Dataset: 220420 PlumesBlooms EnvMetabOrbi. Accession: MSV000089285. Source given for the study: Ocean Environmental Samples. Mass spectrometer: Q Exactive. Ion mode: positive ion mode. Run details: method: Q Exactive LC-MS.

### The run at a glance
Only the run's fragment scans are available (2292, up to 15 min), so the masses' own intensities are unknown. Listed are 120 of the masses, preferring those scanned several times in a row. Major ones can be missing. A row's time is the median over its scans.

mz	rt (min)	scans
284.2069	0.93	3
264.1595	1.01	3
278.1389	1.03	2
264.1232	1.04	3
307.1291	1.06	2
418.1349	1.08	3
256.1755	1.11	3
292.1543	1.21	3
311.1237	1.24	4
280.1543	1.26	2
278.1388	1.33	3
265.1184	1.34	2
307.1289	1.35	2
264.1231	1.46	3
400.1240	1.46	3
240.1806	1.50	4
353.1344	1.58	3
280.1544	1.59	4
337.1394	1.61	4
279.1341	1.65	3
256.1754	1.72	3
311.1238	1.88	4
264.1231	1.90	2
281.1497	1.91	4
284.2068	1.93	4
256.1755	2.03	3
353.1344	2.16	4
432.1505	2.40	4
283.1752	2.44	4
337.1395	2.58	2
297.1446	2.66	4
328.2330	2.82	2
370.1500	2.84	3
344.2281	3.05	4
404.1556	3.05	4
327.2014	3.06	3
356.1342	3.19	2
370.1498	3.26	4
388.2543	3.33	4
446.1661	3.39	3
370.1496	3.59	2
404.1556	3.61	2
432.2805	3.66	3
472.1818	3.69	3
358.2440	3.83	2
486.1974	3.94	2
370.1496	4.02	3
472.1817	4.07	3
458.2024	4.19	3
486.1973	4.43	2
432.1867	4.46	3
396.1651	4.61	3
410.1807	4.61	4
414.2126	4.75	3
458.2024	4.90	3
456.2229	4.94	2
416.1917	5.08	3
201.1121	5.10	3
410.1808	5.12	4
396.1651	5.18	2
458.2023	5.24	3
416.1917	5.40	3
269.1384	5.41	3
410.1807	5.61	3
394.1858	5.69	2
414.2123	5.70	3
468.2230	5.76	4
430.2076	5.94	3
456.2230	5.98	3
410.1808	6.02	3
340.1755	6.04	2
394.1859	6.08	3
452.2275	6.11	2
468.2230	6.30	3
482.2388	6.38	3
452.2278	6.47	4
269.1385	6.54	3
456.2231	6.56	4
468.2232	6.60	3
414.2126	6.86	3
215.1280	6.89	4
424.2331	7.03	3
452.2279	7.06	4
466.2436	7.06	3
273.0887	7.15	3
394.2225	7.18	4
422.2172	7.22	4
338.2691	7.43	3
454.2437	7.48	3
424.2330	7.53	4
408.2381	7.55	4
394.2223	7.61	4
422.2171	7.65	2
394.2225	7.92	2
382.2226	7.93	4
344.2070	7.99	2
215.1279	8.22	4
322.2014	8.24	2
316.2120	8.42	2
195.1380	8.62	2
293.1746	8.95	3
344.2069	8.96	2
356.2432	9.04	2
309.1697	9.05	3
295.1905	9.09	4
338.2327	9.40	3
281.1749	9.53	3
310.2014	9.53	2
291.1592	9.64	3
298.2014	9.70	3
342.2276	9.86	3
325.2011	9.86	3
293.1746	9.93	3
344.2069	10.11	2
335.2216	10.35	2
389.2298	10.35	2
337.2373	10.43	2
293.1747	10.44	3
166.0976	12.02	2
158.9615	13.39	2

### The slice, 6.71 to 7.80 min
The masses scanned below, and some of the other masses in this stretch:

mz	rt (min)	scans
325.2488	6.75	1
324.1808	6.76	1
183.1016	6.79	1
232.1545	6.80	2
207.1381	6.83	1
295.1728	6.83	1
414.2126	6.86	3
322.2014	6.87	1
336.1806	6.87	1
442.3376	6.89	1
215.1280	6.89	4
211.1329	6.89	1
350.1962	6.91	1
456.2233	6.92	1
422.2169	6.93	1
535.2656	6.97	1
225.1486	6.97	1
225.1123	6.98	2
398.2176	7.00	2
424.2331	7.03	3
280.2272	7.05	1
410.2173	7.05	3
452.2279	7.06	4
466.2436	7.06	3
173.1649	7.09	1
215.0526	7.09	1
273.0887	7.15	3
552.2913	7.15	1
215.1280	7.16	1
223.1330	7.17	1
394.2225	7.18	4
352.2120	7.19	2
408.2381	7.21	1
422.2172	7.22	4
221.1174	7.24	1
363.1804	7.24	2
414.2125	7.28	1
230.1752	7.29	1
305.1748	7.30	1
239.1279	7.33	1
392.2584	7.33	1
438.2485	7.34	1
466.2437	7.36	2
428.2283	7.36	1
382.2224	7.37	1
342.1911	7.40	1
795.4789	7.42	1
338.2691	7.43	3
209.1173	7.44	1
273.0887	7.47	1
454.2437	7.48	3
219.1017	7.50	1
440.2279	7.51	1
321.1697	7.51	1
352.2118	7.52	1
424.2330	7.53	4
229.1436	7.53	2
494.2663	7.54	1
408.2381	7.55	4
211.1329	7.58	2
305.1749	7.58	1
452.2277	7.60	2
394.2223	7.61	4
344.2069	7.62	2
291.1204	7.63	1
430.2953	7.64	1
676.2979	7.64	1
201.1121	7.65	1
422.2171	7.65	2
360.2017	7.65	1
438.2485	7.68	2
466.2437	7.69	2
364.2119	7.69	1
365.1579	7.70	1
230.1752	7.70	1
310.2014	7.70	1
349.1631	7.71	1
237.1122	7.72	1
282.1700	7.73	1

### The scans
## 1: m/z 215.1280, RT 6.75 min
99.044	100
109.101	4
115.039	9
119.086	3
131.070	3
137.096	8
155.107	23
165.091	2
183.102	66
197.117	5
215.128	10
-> Ion formula C11H19O4+; adduct and structure open. Confidence 1.00.
Peaks:
m/z 99.044 C5H7O2+
m/z 115.039 C5H7O3+
m/z 137.096 C9H13O+
m/z 155.107 C9H15O2+
m/z 183.102 C10H15O3+
m/z 197.117 C11H17O3+
m/z 215.128 C11H19O4+ (precursor)

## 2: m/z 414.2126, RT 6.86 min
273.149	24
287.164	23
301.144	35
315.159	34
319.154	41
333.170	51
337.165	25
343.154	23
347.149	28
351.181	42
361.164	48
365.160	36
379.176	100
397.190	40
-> Ion C20H32NO8+, likely [M+NH4]+ of C20H28O8; structure open. Confidence 0.98.
Peaks:
m/z 273.149 C17H21O3+
m/z 287.164 C18H23O3+
m/z 301.144 C18H21O4+
m/z 315.159 C19H23O4+
m/z 319.154 C18H23O5+
m/z 333.170 C19H25O5+
m/z 337.165 C18H25O6+
m/z 343.154 C20H23O5+
m/z 347.149 C19H23O6+
m/z 351.181 C19H27O6+
m/z 361.164 C20H25O6+
m/z 365.160 C19H25O7+
m/z 379.176 C20H27O7+

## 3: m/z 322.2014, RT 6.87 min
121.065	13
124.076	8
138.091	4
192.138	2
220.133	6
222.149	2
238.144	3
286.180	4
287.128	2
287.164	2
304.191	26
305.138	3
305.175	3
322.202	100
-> Ion formula C18H28NO4+; adduct and structure open. Confidence 1.00.
Peaks:
m/z 121.065 C8H9O+
m/z 124.076 C7H10NO+
m/z 138.091 C8H12NO+
m/z 192.138 C12H18NO+
m/z 220.133 C13H18NO2+
m/z 222.149 C13H20NO2+
m/z 238.144 C13H20NO3+
m/z 286.180 C18H24NO2+
m/z 287.164 C18H23O3+
m/z 304.191 C18H26NO3+
m/z 305.175 C18H25O4+
m/z 322.202 C18H28NO4+ (precursor)

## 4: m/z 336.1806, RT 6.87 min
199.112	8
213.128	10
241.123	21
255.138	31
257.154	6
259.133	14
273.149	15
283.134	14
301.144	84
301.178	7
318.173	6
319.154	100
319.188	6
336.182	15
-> Ion formula C18H26NO5+; adduct and structure open. Confidence 1.00.
Peaks:
m/z 199.112 C14H15O+
m/z 213.128 C15H17O+
m/z 241.123 C16H17O2+
m/z 255.138 C17H19O2+
m/z 257.154 C17H21O2+
m/z 259.133 C16H19O3+
m/z 273.149 C17H21O3+
m/z 283.134 C18H19O3+
m/z 301.144 C18H21O4+
m/z 319.154 C18H23O5+
m/z 336.182 C18H26NO5+ (precursor)

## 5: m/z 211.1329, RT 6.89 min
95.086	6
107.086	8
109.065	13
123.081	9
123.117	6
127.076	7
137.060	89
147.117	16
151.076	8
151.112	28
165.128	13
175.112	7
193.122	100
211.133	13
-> Ion C12H19O3+, likely [M+H]+ of C12H18O3; structure open. Confidence 0.93.
Peaks:
m/z 95.086 C7H11+
m/z 107.086 C8H11+
m/z 109.065 C7H9O+
m/z 123.081 C8H11O+
m/z 123.117 C9H15+
m/z 127.076 C7H11O2+
m/z 137.060 C8H9O2+
m/z 147.117 C11H15+
m/z 151.076 C9H11O2+
m/z 151.112 C10H15O+
m/z 165.128 C11H17O+
m/z 175.112 C12H15O+
m/z 193.122 C12H17O2+
m/z 211.133 C12H19O3+ (precursor)
Ranked candidates for C12H18O3 [M+H]+:
0.06 3-butyl-3-hydroxy-4,5,6,7-tetrahydro-2-benzofuran-1-one, CCCCC1(O)OC(=O)C2=C1CCCC2
0.04 Jasmonic acid, CCC=CCC1C(=O)CCC1CC(=O)O
0.90 other

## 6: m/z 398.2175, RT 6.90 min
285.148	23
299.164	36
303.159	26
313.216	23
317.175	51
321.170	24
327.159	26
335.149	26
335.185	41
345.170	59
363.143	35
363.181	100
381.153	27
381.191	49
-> Ion C20H32NO7+, likely [M+NH4]+ of C20H28O7; structure open. Confidence 0.98.
Peaks:
m/z 285.148 C18H21O3+
m/z 299.164 C19H23O3+
m/z 303.159 C18H23O4+
m/z 317.175 C19H25O4+
m/z 321.170 C18H25O5+
m/z 327.159 C20H23O4+
m/z 335.149 C18H23O6+
m/z 335.185 C19H27O5+
m/z 345.170 C20H25O5+
m/z 363.181 C20H27O6+
m/z 381.191 C20H29O7+

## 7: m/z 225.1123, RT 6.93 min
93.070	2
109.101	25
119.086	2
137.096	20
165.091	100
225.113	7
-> Ion formula C12H17O4+; adduct and structure open. Confidence 1.00.
Peaks:
m/z 109.101 C8H13+
m/z 137.096 C9H13O+
m/z 165.091 C10H13O2+
m/z 225.113 C12H17O4+ (precursor)

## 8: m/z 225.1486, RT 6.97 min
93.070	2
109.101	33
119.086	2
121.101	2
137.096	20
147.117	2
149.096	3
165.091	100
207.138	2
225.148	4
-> Ion formula C13H21O3+; adduct and structure open. This ion alone may not settle the call. Confidence 0.98.
Peaks:
m/z 109.101 C8H13+
m/z 137.096 C9H13O+
m/z 165.091 C10H13O2+
m/z 225.148 C13H21O3+ (precursor)

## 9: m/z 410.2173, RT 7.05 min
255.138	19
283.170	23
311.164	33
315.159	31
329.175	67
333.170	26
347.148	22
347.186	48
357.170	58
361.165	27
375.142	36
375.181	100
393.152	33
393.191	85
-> Ion C21H32NO7+, likely [M+NH4]+ of C21H28O7; structure open. Confidence 0.96.
Peaks:
m/z 283.170 C19H23O2+
m/z 311.164 C20H23O3+
m/z 315.159 C19H23O4+
m/z 329.175 C20H25O4+
m/z 333.170 C19H25O5+
m/z 347.148 C19H23O6+
m/z 347.186 C20H27O5+
m/z 357.170 C21H25O5+
m/z 361.165 C20H25O6+
m/z 375.181 C21H27O6+
m/z 393.191 C21H29O7+

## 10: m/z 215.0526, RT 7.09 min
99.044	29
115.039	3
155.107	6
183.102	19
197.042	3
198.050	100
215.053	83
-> Best ion formula, uncertain: C13H11OS+. The call may need more than this one scan. Confidence 0.80.
Peaks:
m/z 198.050 C13H10S+•
m/z 215.053 C13H11OS+ (precursor)
Ranked candidates for C13H10OS [M+H]+:
0.13 9H-thioxanthene 10-oxide, O=S1c2ccccc2Cc2ccccc21
0.07 1-methyldibenzothiophene 5-oxide, Cc1cccc2c1-c1ccccc1S2=O
0.06 2-methyldibenzothiophene 5-oxide, Cc1ccc2c(c1)-c1ccccc1S2=O
0.74 other

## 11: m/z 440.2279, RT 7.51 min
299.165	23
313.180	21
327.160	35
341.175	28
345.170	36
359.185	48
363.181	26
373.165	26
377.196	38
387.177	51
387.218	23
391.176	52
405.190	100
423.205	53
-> Ion C22H34NO8+, likely [M+NH4]+ of C22H30O8; structure open. Confidence 0.94.
Peaks:
m/z 299.165 C19H23O3+
m/z 313.180 C20H25O3+
m/z 327.160 C20H23O4+
m/z 341.175 C21H25O4+
m/z 345.170 C20H25O5+
m/z 359.185 C21H27O5+
m/z 363.181 C20H27O6+
m/z 373.165 C21H25O6+
m/z 377.196 C21H29O6+
m/z 391.176 C21H27O7+

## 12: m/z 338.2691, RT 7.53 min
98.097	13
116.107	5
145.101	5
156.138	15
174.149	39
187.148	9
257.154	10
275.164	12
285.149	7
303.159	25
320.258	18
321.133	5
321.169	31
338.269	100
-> Ion C20H36NO3+, likely [M+H]+ of C20H35NO3; structure open.

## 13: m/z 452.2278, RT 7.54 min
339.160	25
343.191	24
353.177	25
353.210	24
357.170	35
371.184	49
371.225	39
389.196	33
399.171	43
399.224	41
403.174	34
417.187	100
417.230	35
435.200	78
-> Ion C23H34NO8+, likely [M+NH4]+ of C23H30O8; structure open. Confidence 0.98.
Peaks:
m/z 339.160 C21H23O4+
m/z 343.191 C21H27O4+
m/z 357.170 C21H25O5+
m/z 389.196 C22H29O6+

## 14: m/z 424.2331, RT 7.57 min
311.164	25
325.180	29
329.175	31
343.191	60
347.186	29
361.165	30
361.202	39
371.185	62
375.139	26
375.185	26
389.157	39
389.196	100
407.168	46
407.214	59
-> Ion C22H34NO7+, likely [M+NH4]+ of C22H30O7; structure open. Confidence 0.87.
Peaks:
m/z 311.164 C20H23O3+
m/z 325.180 C21H25O3+
m/z 329.175 C20H25O4+
m/z 343.191 C21H27O4+
m/z 347.186 C20H27O5+
m/z 361.165 C20H25O6+
m/z 361.202 C21H29O5+
m/z 371.185 C22H27O5+
m/z 389.196 C22H29O6+

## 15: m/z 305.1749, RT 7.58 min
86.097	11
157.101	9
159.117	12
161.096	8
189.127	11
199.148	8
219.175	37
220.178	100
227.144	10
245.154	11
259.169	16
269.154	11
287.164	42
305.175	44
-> Neutral losses: H2O to 287.164, CH2O2 to 259.169, C3H2O3 to 219.175, C6H10O4 to 159.117. Small ions: 159.117 C12H15+, 157.101 C12H13+, 86.097 C5H12N+.

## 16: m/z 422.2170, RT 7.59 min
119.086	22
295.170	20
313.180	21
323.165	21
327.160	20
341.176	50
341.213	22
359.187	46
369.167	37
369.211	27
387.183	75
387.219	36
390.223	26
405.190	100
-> Ion C22H32NO7+, likely [M+NH4]+ of C22H28O7; structure open. Confidence 0.87.
Peaks:
m/z 119.086 C9H11+
m/z 295.170 C20H23O2+
m/z 313.180 C20H25O3+
m/z 327.160 C20H23O4+
m/z 405.190 C22H29O7+

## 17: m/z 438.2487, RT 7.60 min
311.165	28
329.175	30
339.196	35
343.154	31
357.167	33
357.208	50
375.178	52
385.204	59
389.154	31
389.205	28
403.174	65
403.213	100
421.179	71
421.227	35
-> Ion formula C23H36NO7+; adduct and structure open. This scan alone may not settle the call.

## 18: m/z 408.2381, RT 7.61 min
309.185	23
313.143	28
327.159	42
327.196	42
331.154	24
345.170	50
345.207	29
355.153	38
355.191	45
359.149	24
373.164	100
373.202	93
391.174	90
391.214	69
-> Ion C22H34NO6+, likely [M+NH4]+ of C22H30O6; structure open. Confidence 0.93.
Peaks:
m/z 309.185 C21H25O2+
m/z 313.143 C19H21O4+
m/z 327.159 C20H23O4+
m/z 327.196 C21H27O3+
m/z 331.154 C19H23O5+
m/z 345.170 C20H25O5+
m/z 345.207 C21H29O4+
m/z 355.191 C22H27O4+
m/z 373.202 C22H29O5+

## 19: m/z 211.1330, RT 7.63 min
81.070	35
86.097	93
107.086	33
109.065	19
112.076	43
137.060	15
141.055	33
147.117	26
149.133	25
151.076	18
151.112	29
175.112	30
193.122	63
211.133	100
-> Neutral losses: H2O to 193.122, 2 H2O to 175.112, C2H4O2 to 151.112, CH2O2 + H2O to 147.117. Small ions: 151.112 C10H15O+, 151.076 C9H11O2+, 149.133 C11H17+, 147.117 C11H15+, 141.055 C7H9O3+, 137.060 C8H9O2+, 109.065 C7H9O+, 107.086 C8H11+, 86.097 C5H12N+, 81.070 C6H9+.

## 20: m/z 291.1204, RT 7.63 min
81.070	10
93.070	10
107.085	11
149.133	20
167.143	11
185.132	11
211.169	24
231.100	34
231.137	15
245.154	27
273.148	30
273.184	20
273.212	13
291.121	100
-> Best ion formula, uncertain: C14H20NaO5+. Confidence 0.57.
Peaks:
m/z 81.070 C6H9+
m/z 93.070 C7H9+
m/z 107.085 C8H11+
m/z 149.133 C11H17+
m/z 167.143 C11H19O+
m/z 231.100 C12H16NaO3+
m/z 291.121 C14H20NaO5+ (precursor)

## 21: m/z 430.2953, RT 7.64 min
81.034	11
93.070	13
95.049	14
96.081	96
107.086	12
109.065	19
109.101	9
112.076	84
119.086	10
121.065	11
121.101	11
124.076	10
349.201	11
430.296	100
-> Ion formula C26H40NO4+; adduct and structure open. Confidence 1.00.
Peaks:
m/z 81.034 C5H5O+
m/z 93.070 C7H9+
m/z 95.049 C6H7O+
m/z 96.081 C6H10N+
m/z 107.086 C8H11+
m/z 109.065 C7H9O+
m/z 109.101 C8H13+
m/z 112.076 C6H10NO+
m/z 119.086 C9H11+
m/z 121.065 C8H9O+
m/z 121.101 C9H13+
m/z 124.076 C7H10NO+
m/z 430.296 C26H40NO4+ (precursor)

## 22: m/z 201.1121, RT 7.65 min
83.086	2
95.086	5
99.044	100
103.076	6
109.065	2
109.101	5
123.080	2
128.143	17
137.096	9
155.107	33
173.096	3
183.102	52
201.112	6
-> Ion C10H17O4+, likely [M+H]+ of C10H16O4; structure open. Confidence 0.90.
Peaks:
m/z 95.086 C7H11+
m/z 99.044 C5H7O2+
m/z 103.076 C5H11O2+
m/z 109.101 C8H13+
m/z 137.096 C9H13O+
m/z 155.107 C9H15O2+
m/z 183.102 C10H15O3+
m/z 201.112 C10H17O4+ (precursor)

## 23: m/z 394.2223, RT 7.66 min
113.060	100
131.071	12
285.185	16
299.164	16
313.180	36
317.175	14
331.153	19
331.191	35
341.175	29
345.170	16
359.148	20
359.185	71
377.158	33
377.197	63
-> Ion C21H32NO6+, likely [M+NH4]+ of C21H28O6; structure open. Confidence 0.95.
Peaks:
m/z 113.060 C6H9O2+
m/z 131.071 C6H11O3+
m/z 285.185 C19H25O2+
m/z 299.164 C19H23O3+
m/z 313.180 C20H25O3+
m/z 317.175 C19H25O4+
m/z 331.153 C19H23O5+
m/z 331.191 C20H27O4+
m/z 341.175 C21H25O4+
m/z 345.170 C20H25O5+
m/z 359.185 C21H27O5+
m/z 377.197 C21H29O6+

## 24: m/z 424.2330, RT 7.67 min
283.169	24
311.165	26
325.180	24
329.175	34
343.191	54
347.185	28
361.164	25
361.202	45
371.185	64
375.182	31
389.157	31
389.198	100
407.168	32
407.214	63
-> Ion C22H34NO7+, likely [M+NH4]+ of C22H30O7; structure open. Confidence 0.84.
Peaks:
m/z 283.169 C19H23O2+
m/z 311.165 C20H23O3+
m/z 325.180 C21H25O3+
m/z 329.175 C20H25O4+
m/z 343.191 C21H27O4+
m/z 347.185 C20H27O5+
m/z 361.164 C20H25O6+
m/z 361.202 C21H29O5+
m/z 371.185 C22H27O5+

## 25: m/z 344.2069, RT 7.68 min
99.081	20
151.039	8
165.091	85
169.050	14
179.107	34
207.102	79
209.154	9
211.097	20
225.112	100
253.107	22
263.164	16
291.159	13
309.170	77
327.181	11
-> Ion C17H30NO6+, likely [M+NH4]+ of C17H26O6; structure open. Confidence 0.99.
Peaks:
m/z 99.081 C6H11O+
m/z 151.039 C8H7O3+
m/z 165.091 C10H13O2+
m/z 169.050 C8H9O4+
m/z 179.107 C11H15O2+
m/z 209.154 C13H21O2+
m/z 211.097 C11H15O4+
m/z 225.112 C12H17O4+
m/z 263.164 C16H23O3+
m/z 291.159 C17H23O4+
m/z 309.170 C17H25O5+

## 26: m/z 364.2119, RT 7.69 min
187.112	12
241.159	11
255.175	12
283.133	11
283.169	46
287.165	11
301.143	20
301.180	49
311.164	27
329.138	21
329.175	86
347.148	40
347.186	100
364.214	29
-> Ion formula C20H30NO5+; adduct and structure open. Confidence 1.00.
Peaks:
m/z 187.112 C13H15O+
m/z 241.159 C17H21O+
m/z 255.175 C18H23O+
m/z 283.133 C18H19O3+
m/z 283.169 C19H23O2+
m/z 287.165 C18H23O3+
m/z 301.143 C18H21O4+
m/z 301.180 C19H25O3+
m/z 311.164 C20H23O3+
m/z 329.175 C20H25O4+
m/z 347.186 C20H27O5+
m/z 364.214 C20H30NO5+ (precursor)

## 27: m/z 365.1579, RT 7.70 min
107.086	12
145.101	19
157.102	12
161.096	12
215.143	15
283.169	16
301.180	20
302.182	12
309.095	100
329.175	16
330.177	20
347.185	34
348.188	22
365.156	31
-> Neutral losses: C4H8 to 309.095. Small ions: 157.102 C12H13+, 145.101 C11H13+, 107.086 C8H11+.

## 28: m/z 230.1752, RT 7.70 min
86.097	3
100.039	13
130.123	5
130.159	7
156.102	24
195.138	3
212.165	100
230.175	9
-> Ion C12H24NO3+, likely [M+H]+ of C12H23NO3; structure open. Confidence 0.99. Likely class: Fatty Acyls.
Peaks:
m/z 100.039 C4H6NO2+
m/z 130.123 C7H16NO+
m/z 130.159 C8H20N+
m/z 156.102 C8H14NO2+
m/z 212.165 C12H22NO2+
m/z 230.175 C12H24NO3+ (precursor)
Ranked candidates for C12H23NO3 [M+H]+:
0.32 4-(dibutylamino)-4-oxobutanoic acid, CCCCN(CCCC)C(=O)CCC(=O)O
0.04 4-(octylamino)-4-oxobutanoic acid, CCCCCCCCNC(=O)CCC(=O)O
0.04 4-[bis(2-methylpropyl)amino]-4-oxobutanoic acid, CC(C)CN(CC(C)C)C(=O)CCC(=O)O
0.60 other

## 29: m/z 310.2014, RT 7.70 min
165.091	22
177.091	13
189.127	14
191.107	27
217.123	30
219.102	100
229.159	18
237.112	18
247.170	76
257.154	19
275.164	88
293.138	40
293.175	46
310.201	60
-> Ion C17H28NO4+, likely [M+NH4]+ of C17H24O4; structure open. Confidence 1.00.
Peaks:
m/z 165.091 C10H13O2+
m/z 177.091 C11H13O2+
m/z 189.127 C13H17O+
m/z 191.107 C12H15O2+
m/z 217.123 C14H17O2+
m/z 229.159 C16H21O+
m/z 237.112 C13H17O4+
m/z 247.170 C16H23O2+
m/z 257.154 C17H21O2+
m/z 275.164 C17H23O3+
m/z 293.175 C17H25O4+
m/z 310.201 C17H28NO4+ (precursor)

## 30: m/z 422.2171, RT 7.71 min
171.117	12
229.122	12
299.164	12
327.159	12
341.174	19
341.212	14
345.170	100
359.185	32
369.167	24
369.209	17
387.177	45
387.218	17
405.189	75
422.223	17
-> Ion C22H32NO7+, likely [M+NH4]+ of C22H28O7; structure open. Confidence 0.91.
Peaks:
m/z 171.117 C13H15+
m/z 229.122 C15H17O2+
m/z 299.164 C19H23O3+
m/z 327.159 C20H23O4+
m/z 341.174 C21H25O4+
m/z 345.170 C20H25O5+
m/z 359.185 C21H27O5+

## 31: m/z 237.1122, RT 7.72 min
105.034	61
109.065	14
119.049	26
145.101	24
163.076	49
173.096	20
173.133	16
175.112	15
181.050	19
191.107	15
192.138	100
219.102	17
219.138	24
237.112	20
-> Ion formula C13H17O4+; adduct and structure open. This scan alone may not settle the call. Confidence 0.97.
Peaks:
m/z 105.034 C7H5O+
m/z 109.065 C7H9O+
m/z 119.049 C8H7O+
m/z 145.101 C11H13+
m/z 163.076 C10H11O2+
m/z 173.096 C12H13O+
m/z 175.112 C12H15O+
m/z 181.050 C9H9O4+
m/z 191.107 C12H15O2+
m/z 219.102 C13H15O3+
m/z 237.112 C13H17O4+ (precursor)

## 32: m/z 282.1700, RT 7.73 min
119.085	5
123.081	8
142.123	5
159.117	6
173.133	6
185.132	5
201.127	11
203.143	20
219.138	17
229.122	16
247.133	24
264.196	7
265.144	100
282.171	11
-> Ion C15H24NO4+, likely [M+NH4]+ of C15H20O4; structure open. Confidence 0.93. Likely class: Prenol lipids.
Peaks:
m/z 119.085 C9H11+
m/z 123.081 C8H11O+
m/z 159.117 C12H15+
m/z 173.133 C13H17+
m/z 185.132 C14H17+
m/z 201.127 C14H17O+
m/z 203.143 C14H19O+
m/z 219.138 C14H19O2+
m/z 229.122 C15H17O2+
m/z 247.133 C15H19O3+
m/z 265.144 C15H21O4+
m/z 282.171 C15H24NO4+ (precursor)

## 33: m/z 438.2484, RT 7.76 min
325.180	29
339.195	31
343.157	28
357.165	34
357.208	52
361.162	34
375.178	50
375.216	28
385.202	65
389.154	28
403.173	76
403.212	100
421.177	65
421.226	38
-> Ion C23H36NO7+, likely [M+NH4]+ of C23H32O7; structure open. Confidence 0.94.
Peaks:
m/z 325.180 C21H25O3+
m/z 339.195 C22H27O3+
m/z 375.216 C22H31O5+
m/z 385.202 C23H29O5+
m/z 403.212 C23H31O6+

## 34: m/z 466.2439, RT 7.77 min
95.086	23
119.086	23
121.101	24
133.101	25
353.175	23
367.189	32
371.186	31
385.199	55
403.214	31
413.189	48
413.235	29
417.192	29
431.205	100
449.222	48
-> Ion C24H36NO8+, likely [M+NH4]+ of C24H32O8; structure open. Confidence 0.93.
Peaks:
m/z 95.086 C7H11+
m/z 119.086 C9H11+
m/z 121.101 C9H13+
m/z 133.101 C10H13+
m/z 353.175 C22H25O4+
m/z 371.186 C22H27O5+
m/z 417.192 C23H29O7+

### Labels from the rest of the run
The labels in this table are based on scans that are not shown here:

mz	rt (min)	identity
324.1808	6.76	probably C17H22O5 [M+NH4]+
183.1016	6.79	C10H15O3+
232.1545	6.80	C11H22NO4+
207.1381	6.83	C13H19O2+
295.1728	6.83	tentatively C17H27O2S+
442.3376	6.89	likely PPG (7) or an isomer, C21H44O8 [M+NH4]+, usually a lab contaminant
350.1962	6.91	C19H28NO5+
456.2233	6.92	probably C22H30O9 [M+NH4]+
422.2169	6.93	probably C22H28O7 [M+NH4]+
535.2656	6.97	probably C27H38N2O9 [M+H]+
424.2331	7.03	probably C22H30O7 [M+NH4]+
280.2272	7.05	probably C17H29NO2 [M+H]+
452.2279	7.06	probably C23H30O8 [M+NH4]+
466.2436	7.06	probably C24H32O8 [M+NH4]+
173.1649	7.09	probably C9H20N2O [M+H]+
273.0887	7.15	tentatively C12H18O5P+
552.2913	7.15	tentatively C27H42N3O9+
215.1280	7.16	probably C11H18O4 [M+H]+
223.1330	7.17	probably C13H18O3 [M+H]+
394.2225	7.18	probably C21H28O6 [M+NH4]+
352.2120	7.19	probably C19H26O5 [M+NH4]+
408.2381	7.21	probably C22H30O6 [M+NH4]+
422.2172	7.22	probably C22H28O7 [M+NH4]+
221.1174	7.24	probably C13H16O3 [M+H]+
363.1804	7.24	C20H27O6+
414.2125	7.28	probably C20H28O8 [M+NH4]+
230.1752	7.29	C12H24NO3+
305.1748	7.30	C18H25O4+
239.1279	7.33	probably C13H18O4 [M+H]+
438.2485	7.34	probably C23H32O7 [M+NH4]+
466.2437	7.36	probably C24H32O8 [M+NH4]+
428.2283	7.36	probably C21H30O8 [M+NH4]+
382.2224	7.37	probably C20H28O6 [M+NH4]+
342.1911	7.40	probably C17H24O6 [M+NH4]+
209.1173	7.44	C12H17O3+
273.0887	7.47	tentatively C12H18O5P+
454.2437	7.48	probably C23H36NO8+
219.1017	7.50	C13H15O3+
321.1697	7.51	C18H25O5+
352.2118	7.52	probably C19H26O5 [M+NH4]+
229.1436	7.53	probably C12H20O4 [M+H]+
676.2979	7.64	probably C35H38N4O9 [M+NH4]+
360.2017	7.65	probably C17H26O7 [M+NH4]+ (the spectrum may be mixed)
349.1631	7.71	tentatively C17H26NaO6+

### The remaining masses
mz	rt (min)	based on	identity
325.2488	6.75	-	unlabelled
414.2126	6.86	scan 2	probably C20H28O8 [M+NH4]+
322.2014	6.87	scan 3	C18H28NO4+
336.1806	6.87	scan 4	C18H26NO5+
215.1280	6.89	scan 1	C11H19O4+
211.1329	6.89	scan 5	probably C12H18O3 [M+H]+
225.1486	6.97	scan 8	probably C13H21O3+
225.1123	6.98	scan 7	C12H17O4+
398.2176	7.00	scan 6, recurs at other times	probably C20H28O7 [M+NH4]+ (perhaps background, or a peak's tail)
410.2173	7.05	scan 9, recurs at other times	probably C21H28O7 [M+NH4]+ (perhaps background, or a peak's tail)
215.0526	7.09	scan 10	tentatively C13H11OS+
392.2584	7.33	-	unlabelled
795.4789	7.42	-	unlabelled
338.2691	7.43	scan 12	probably C20H35NO3 [M+H]+
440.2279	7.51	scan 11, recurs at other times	probably C22H30O8 [M+NH4]+ (perhaps background, or a peak's tail)
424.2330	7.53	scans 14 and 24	probably C22H30O7 [M+NH4]+
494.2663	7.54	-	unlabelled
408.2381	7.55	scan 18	probably C22H30O6 [M+NH4]+
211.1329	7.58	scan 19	unlabelled
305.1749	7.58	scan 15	unlabelled
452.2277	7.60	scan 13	probably C23H30O8 [M+NH4]+
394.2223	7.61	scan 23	probably C21H28O6 [M+NH4]+
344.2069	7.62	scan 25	probably C17H26O6 [M+NH4]+
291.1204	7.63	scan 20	tentatively C14H20NaO5+
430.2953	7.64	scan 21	C26H40NO4+
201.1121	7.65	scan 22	probably C10H16O4 [M+H]+
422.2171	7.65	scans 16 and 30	probably C22H28O7 [M+NH4]+
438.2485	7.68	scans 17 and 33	probably C23H32O7 [M+NH4]+
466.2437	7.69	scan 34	probably C24H32O8 [M+NH4]+
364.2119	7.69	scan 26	C20H30NO5+
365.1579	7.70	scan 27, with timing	probably [M+Na]+ of the molecule that gives 360.2017 (C17H26O7)
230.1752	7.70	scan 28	probably C12H23NO3 [M+H]+
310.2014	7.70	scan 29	probably C17H24O4 [M+NH4]+
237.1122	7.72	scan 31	probably C13H17O4+
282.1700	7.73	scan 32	probably C15H20O4 [M+NH4]+

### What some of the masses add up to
- At 7.65 min, 2 masses probably come from one molecule, C17H26O7: 360.2017 [M+NH4]+ and 365.1579 [M+Na]+.